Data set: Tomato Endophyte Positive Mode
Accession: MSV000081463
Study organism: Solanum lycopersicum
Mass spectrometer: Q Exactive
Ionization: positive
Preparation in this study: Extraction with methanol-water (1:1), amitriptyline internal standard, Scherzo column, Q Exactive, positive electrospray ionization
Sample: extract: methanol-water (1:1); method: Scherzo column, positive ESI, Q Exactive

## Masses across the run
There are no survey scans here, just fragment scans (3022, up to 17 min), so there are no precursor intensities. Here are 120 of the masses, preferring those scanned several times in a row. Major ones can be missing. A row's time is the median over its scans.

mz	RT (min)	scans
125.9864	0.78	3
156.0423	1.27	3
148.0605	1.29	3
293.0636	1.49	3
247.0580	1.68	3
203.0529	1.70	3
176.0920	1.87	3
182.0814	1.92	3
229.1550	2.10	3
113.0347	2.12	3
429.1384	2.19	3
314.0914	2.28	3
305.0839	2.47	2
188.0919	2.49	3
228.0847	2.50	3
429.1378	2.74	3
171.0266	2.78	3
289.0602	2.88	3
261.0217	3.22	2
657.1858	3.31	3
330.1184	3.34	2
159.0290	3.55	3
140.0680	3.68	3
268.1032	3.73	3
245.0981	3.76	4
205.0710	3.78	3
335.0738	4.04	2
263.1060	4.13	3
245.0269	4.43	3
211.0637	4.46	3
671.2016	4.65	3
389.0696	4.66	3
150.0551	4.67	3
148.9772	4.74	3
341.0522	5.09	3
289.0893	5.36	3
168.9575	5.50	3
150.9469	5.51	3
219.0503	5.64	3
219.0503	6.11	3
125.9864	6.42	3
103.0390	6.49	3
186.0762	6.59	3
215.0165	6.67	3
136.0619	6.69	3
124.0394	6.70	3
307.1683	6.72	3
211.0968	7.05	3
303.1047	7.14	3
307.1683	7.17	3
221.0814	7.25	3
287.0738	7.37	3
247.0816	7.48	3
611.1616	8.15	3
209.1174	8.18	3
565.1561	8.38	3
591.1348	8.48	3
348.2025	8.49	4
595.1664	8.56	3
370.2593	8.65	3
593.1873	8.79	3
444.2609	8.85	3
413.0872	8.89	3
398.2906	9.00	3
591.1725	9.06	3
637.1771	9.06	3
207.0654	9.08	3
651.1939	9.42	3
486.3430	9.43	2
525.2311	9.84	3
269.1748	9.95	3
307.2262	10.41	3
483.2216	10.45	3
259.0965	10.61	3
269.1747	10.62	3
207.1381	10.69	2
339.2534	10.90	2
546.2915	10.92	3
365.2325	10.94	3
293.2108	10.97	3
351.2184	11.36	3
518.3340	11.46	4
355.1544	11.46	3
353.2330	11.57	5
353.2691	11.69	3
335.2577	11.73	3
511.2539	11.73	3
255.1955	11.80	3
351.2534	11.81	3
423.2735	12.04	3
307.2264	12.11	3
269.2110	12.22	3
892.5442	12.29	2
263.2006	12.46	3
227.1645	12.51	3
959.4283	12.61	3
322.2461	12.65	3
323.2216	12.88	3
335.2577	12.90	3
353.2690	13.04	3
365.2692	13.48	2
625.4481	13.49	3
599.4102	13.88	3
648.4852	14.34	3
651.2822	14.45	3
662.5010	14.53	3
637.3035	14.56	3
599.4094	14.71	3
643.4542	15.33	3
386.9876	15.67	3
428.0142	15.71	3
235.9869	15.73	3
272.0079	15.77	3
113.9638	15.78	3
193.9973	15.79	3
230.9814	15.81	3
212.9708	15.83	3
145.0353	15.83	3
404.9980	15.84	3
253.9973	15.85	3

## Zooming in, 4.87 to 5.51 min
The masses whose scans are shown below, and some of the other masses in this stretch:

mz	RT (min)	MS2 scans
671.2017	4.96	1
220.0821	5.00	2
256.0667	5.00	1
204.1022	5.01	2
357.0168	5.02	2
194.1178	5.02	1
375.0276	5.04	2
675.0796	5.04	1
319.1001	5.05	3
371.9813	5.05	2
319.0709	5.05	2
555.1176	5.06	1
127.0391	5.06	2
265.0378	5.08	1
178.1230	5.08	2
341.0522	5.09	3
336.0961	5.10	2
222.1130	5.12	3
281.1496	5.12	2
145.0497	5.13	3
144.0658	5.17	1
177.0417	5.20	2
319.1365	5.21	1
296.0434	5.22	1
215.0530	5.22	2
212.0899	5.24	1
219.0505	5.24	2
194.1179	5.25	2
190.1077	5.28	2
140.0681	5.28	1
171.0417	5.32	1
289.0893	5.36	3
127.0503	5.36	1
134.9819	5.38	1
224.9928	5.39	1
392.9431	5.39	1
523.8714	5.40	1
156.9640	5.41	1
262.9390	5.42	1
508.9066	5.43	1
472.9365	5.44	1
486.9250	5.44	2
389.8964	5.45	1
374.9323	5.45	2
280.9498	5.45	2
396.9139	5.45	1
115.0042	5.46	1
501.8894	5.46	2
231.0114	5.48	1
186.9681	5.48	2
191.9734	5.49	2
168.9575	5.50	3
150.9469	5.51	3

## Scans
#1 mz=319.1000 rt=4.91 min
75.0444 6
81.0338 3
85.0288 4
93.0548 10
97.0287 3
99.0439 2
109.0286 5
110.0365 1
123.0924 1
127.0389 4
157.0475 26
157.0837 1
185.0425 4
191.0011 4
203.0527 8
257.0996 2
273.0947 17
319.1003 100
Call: C11H20NaO9+; most likely C11H20O9 as [M+Na]+. No structure assigned. Confidence 0.99.
Annotated peaks: 75.0444: C3H7O2+; 81.0338: C5H5O+; 85.0288: C4H5O2+; 93.0548: C3H9O3+; 97.0287: C5H5O2+; 99.0439: C5H7O2+; 109.0286: C6H5O2+; 127.0389: C6H7O3+; 157.0475: C5H10NaO4+; 157.0837: C6H14NaO3+; 185.0425: C6H10NaO5+; 203.0527: C6H12NaO6+; 257.0996: C10H18NaO6+ (CH2O3 lost); 273.0947: C10H18NaO7+ (CH2O2 lost); 319.1003: precursor

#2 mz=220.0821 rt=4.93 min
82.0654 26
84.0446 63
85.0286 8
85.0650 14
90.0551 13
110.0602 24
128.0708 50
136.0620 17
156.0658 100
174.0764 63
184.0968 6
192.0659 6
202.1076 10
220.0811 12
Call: C8H14NO6+; most likely C8H13NO6 as [M+H]+. No structure assigned. Confidence 1.00.
Annotated peaks: 82.0654: C5H8N+; 84.0446: C4H6NO+; 85.0286: C4H5O2+; 85.0650: C5H9O+; 90.0551: C3H8NO2+; 110.0602: C6H8NO+; 128.0708: C6H10NO2+ (C2H4O4 lost); 156.0658: C7H10NO3+ (CH2O2 + H2O lost); 174.0764: C7H12NO4+ (CH2O2 lost); 220.0811: precursor
Candidates for C8H13NO6 [M+H]+, with the chance of each: 2-(1-carboxyethylamino)pentanedioic acid, CC(NC(CCC(=O)O)C(=O)O)C(=O)O 38%; 2-(1-carboxypropylamino)butanedioic acid, CCC(NC(CC(=O)O)C(=O)O)C(=O)O 5%; other 57%

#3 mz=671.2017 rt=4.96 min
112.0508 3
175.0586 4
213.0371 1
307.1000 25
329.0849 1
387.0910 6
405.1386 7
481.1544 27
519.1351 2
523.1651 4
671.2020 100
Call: C24H40NaO20+; most likely C24H40O20 as [M+Na]+. No structure assigned. Confidence 0.97. Likely class: Organooxygen compounds.
Annotated peaks: 175.0586: C5H12NaO5+; 213.0371: C7H10NaO6+; 307.1000: C10H20NaO9+; 329.0849: C12H18NaO9+; 387.0910: C14H20NaO11+; 671.2020: precursor

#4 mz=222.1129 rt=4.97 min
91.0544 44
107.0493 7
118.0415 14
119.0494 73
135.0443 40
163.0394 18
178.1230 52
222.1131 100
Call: Ion formula C12H16NO3+; adduct and structure open. Confidence 1.00.
Annotated peaks: 91.0544: C7H7+; 107.0493: C7H7O+; 118.0415: C8H6O+•; 119.0494: C8H7O+; 135.0443: C8H7O2+ (C4H9NO lost); 163.0394: C9H7O3+ (C3H9N lost); 178.1230: C11H16NO+ (CO2 lost); 222.1131: precursor

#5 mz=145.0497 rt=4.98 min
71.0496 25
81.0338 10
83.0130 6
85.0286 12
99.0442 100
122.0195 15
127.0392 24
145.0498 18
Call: Ion formula C6H9O4+; adduct and structure open. Confidence 1.00.
Annotated peaks: 71.0496: C4H7O+ (C2H2O3 lost); 81.0338: C5H5O+ (CH2O2 + H2O lost); 83.0130: C4H3O2+ (C2H6O2 lost); 85.0286: C4H5O2+ (C2H4O2 lost); 99.0442: C5H7O2+ (CH2O2 lost); 127.0392: C6H7O3+ (H2O lost); 145.0498: precursor

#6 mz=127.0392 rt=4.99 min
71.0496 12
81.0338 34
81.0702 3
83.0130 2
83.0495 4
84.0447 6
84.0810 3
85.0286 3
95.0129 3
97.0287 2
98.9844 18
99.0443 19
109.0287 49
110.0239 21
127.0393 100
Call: Ion formula C6H7O3+; adduct and structure open. May be an in-source fragment. Confidence 1.00.
Annotated peaks: 71.0496: C4H7O+ (C2O2 lost); 81.0338: C5H5O+ (CH2O2 lost); 83.0130: C4H3O2+ (C2H4O lost); 83.0495: C5H7O+ (CO2 lost); 85.0286: C4H5O2+ (C2H2O lost); 95.0129: C5H3O2+ (CH4O lost); 97.0287: C5H5O2+ (CH2O lost); 99.0443: C5H7O2+ (CO lost); 109.0287: C6H5O2+ (H2O lost); 127.0393: precursor

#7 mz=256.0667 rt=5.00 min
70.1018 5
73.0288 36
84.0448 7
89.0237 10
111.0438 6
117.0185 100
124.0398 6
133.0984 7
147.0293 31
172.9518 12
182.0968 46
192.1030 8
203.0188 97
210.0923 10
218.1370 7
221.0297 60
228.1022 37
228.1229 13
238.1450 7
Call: Best ion formula, uncertain: C7H14NO9+. This ion alone may not settle the call. Confidence 0.61.
Annotated peaks: 73.0288: C3H5O2+; 89.0237: C3H5O3+; 111.0438: C6H7O2+; 117.0185: C4H5O4+; 147.0293: C5H7O5+; 203.0188: C7H7O7+ (2 H2O + NH3 lost); 221.0297: C7H9O8+ (H2O + NH3 lost)

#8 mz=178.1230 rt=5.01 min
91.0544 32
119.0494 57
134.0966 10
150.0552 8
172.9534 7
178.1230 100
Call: Ion formula C11H16NO+; adduct and structure open. Confidence 1.00.
Annotated peaks: 91.0544: C7H7+ (C4H9NO lost); 119.0494: C8H7O+ (C3H9N lost); 134.0966: C9H12N+ (C2H4O lost); 178.1230: precursor

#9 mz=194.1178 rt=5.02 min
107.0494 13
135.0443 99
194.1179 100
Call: Ion formula C11H16NO2+; adduct and structure open. Confidence 0.99.
Annotated peaks: 107.0494: C7H7O+ (C4H9NO lost); 135.0443: C8H7O2+ (C3H9N lost); 194.1179: precursor

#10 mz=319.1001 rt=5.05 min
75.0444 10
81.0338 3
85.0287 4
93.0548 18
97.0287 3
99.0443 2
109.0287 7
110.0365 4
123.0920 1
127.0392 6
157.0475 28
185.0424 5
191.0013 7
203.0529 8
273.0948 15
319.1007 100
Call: C11H20NaO9+; most likely C11H20O9 as [M+Na]+. No structure assigned. Confidence 0.99.
Annotated peaks: 75.0444: C3H7O2+; 81.0338: C5H5O+; 85.0287: C4H5O2+; 93.0548: C3H9O3+; 97.0287: C5H5O2+; 99.0443: C5H7O2+; 109.0287: C6H5O2+; 110.0365: C6H6O2+•; 127.0392: C6H7O3+; 157.0475: C5H10NaO4+; 185.0424: C6H10NaO5+; 203.0529: C6H12NaO6+; 273.0948: C10H18NaO7+ (CH2O2 lost); 319.1007: precursor

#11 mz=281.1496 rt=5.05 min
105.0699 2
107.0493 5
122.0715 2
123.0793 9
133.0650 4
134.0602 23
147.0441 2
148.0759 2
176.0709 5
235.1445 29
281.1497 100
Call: Best ion formula, uncertain: C14H21N2O4+. Confidence 0.90. Likely class: Carboxylic acids and derivatives.
Annotated peaks: 105.0699: C8H9+; 107.0493: C7H7O+; 133.0650: C9H9O+; 134.0602: C8H8NO+; 147.0441: C9H7O2+; 148.0759: C9H10NO+; 176.0709: C10H10NO2+; 235.1445: C13H19N2O2+ (CH2O2 lost); 281.1497: precursor
Candidates for C14H20N2O4 [M+H]+, with the chance of each: CCC(C)C(N=Cc1c(CO)cnc(C)c1O)C(=O)O 17%; Val-Tyr, CC(C)C(N)C(=O)NC(Cc1ccc(O)cc1)C(=O)O 3%; other 80%

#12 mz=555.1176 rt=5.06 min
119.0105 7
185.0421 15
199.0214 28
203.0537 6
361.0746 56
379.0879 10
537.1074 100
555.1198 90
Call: C18H28NaO18+; most likely C18H28O18 as [M+Na]+. No structure assigned. Confidence 0.98.
Annotated peaks: 119.0105: C5H4NaO2+; 185.0421: C6H10NaO5+; 199.0214: C6H8NaO6+; 203.0537: C6H12NaO6+; 361.0746: C12H18NaO11+; 379.0879: C14H19O12+; 537.1074: C18H26NaO17+ (H2O lost); 555.1198: precursor

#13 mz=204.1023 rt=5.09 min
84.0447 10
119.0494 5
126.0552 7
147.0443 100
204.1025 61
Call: Ion formula C12H14NO2+; adduct and structure open. Confidence 0.99.
Annotated peaks: 84.0447: C4H6NO+; 119.0494: C8H7O+ (C4H7NO lost); 126.0552: C6H8NO2+ (C6H6 lost); 147.0443: C9H7O2+ (C3H7N lost); 204.1025: precursor

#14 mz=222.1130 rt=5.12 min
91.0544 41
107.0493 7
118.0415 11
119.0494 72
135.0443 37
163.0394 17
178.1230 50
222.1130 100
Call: Ion formula C12H16NO3+; adduct and structure open. Confidence 1.00.
Annotated peaks: 91.0544: C7H7+; 107.0493: C7H7O+; 118.0415: C8H6O+•; 119.0494: C8H7O+; 135.0443: C8H7O2+ (C4H9NO lost); 163.0394: C9H7O3+ (C3H9N lost); 178.1230: C11H16NO+ (CO2 lost); 222.1130: precursor

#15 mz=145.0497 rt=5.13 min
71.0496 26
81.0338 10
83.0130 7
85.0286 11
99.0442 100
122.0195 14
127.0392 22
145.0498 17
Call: Ion formula C6H9O4+; adduct and structure open. Confidence 1.00.
Annotated peaks: 71.0496: C4H7O+ (C2H2O3 lost); 81.0338: C5H5O+ (CH2O2 + H2O lost); 83.0130: C4H3O2+ (C2H6O2 lost); 85.0286: C4H5O2+ (C2H4O2 lost); 99.0442: C5H7O2+ (CH2O2 lost); 127.0392: C6H7O3+ (H2O lost); 145.0498: precursor

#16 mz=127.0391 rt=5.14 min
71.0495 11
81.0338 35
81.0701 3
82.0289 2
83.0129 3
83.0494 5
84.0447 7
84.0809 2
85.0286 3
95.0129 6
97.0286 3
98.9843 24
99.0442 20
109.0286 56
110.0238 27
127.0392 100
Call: Ion formula C6H7O3+; adduct and structure open. May be an in-source fragment. Confidence 1.00.
Annotated peaks: 71.0495: C4H7O+ (C2O2 lost); 81.0338: C5H5O+ (CH2O2 lost); 83.0129: C4H3O2+ (C2H4O lost); 83.0494: C5H7O+ (CO2 lost); 85.0286: C4H5O2+ (C2H2O lost); 95.0129: C5H3O2+ (CH4O lost); 97.0286: C5H5O2+ (CH2O lost); 99.0442: C5H7O2+ (CO lost); 109.0286: C6H5O2+ (H2O lost); 127.0392: precursor

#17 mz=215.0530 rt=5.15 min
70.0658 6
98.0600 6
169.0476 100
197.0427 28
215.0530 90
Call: C7H12NaO6+; most likely C7H12O6 as [M+Na]+. No structure assigned. Confidence 0.98.
Annotated peaks: 169.0476: C6H10NaO4+ (CH2O2 lost); 197.0427: C7H10NaO5+ (H2O lost); 215.0530: precursor

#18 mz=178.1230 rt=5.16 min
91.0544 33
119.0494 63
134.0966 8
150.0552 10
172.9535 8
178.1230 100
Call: Ion formula C11H16NO+; adduct and structure open. Confidence 1.00.
Annotated peaks: 91.0544: C7H7+ (C4H9NO lost); 119.0494: C8H7O+ (C3H9N lost); 134.0966: C9H12N+ (C2H4O lost); 178.1230: precursor

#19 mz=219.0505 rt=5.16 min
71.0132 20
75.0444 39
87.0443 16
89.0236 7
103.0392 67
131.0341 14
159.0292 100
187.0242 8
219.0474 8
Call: C8H11O7+; most likely C8H10O7 as [M+H]+. No structure assigned. Confidence 0.76.
Annotated peaks: 71.0132: C3H3O2+; 75.0444: C3H7O2+; 87.0443: C4H7O2+; 89.0236: C3H5O3+; 103.0392: C4H7O3+; 131.0341: C5H7O4+ (C3H4O3 lost); 159.0292: C6H7O5+ (C2H4O2 lost); 187.0242: C7H7O6+ (CH4O lost)

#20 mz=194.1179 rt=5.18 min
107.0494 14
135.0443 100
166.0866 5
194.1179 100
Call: Ion formula C11H16NO2+; adduct and structure open. Confidence 0.99.
Annotated peaks: 107.0494: C7H7O+ (C4H9NO lost); 135.0443: C8H7O2+ (C3H9N lost); 166.0866: C9H12NO2+ (C2H4 lost); 194.1179: precursor

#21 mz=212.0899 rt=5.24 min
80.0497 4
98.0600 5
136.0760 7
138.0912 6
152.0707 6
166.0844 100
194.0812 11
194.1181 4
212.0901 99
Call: C8H15NNaO4+; most likely C8H15NO4 as [M+Na]+. No structure assigned. This scan alone may not settle the call. Confidence 0.72.
Annotated peaks: 80.0497: C5H6N+; 98.0600: C5H8NO+; 136.0760: C8H10NO+; 138.0912: C8H12NO+; 152.0707: C8H10NO2+; 166.0844: C7H13NNaO2+ (CH2O2 lost); 212.0901: precursor

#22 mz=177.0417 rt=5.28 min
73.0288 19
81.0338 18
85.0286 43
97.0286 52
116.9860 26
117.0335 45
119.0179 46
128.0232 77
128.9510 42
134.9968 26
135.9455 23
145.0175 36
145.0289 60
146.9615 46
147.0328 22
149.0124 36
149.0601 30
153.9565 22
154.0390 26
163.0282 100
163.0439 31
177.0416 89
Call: By mass alone: 97.0286 C5H5O2+, 85.0286 C4H5O2+, 81.0338 C5H5O+, 73.0288 C3H5O2+. No confident formula. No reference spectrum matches.

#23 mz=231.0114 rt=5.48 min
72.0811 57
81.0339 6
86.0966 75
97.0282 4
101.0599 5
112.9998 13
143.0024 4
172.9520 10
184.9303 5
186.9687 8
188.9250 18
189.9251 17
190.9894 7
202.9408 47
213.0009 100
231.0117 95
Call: Precursor loses H2O to 213.0009. No confident formula. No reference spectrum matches.

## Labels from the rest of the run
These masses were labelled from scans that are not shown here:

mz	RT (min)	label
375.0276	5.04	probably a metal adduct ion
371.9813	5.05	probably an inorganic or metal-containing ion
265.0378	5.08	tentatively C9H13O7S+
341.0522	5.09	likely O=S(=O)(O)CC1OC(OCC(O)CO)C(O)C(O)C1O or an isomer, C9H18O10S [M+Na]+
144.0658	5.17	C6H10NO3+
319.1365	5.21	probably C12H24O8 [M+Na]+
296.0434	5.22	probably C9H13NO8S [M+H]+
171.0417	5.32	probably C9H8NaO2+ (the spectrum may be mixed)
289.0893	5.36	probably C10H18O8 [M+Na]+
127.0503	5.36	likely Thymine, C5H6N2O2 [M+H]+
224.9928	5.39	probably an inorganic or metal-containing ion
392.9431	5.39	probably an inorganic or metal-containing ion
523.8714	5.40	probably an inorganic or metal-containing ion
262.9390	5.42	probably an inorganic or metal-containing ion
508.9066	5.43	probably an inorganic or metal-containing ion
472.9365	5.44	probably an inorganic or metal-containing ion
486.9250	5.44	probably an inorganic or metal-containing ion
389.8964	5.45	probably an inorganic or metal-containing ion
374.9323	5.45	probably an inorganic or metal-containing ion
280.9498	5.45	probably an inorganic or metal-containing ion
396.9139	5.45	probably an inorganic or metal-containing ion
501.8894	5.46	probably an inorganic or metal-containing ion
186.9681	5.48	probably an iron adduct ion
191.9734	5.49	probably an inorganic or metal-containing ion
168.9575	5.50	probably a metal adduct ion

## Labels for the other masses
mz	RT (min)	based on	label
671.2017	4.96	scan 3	probably C24H40O20 [M+Na]+
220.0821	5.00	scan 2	probably C8H13NO6 [M+H]+
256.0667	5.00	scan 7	tentatively C7H14NO9+
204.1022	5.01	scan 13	C12H14NO2+
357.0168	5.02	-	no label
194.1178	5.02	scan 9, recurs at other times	C11H16NO2+ (perhaps background, or a peak's tail)
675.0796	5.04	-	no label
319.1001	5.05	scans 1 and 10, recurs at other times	probably C11H20O9 [M+Na]+ (perhaps background, or a peak's tail)
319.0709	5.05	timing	probably [M+H]+ of the molecule that gives 341.0522 (likely O=S(=O)(O)CC1OC(OCC(O)CO)C(O)C(O)C1O or an isomer)
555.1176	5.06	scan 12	probably C18H28O18 [M+Na]+
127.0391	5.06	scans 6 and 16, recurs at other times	C6H7O3+ (perhaps background, or a peak's tail)
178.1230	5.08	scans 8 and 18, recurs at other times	C11H16NO+ (perhaps background, or a peak's tail)
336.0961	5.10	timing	probably [M+NH4]+ of the molecule that gives 341.0522 (likely O=S(=O)(O)CC1OC(OCC(O)CO)C(O)C(O)C1O or an isomer)
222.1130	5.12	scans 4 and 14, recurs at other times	C12H16NO3+ (perhaps background, or a peak's tail)
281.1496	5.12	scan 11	tentatively C14H21N2O4+
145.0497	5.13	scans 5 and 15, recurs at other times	C6H9O4+ (perhaps background, or a peak's tail)
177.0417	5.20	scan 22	no label
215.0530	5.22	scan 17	probably C7H12O6 [M+Na]+
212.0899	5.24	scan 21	probably C8H15NO4 [M+Na]+
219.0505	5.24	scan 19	probably C8H10O7 [M+H]+
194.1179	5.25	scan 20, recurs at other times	C11H16NO2+ (perhaps background, or a peak's tail)
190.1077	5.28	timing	probably [M+H]+ of the molecule that gives 212.0899 (C8H15NO4)
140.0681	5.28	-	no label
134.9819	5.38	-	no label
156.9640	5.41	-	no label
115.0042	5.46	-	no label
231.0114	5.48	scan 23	no label
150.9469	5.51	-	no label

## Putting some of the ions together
- At 5.09 min, 3 masses probably come from one molecule, likely O=S(=O)(O)CC1OC(OCC(O)CO)C(O)C(O)C1O or an isomer (C9H18O10S): 341.0522 [M+Na]+, 319.0709 [M+H]+ and 336.0961 [M+NH4]+.
- At 5.24 min, 2 masses probably come from one molecule, C8H15NO4: 212.0899 [M+Na]+ and 190.1077 [M+H]+.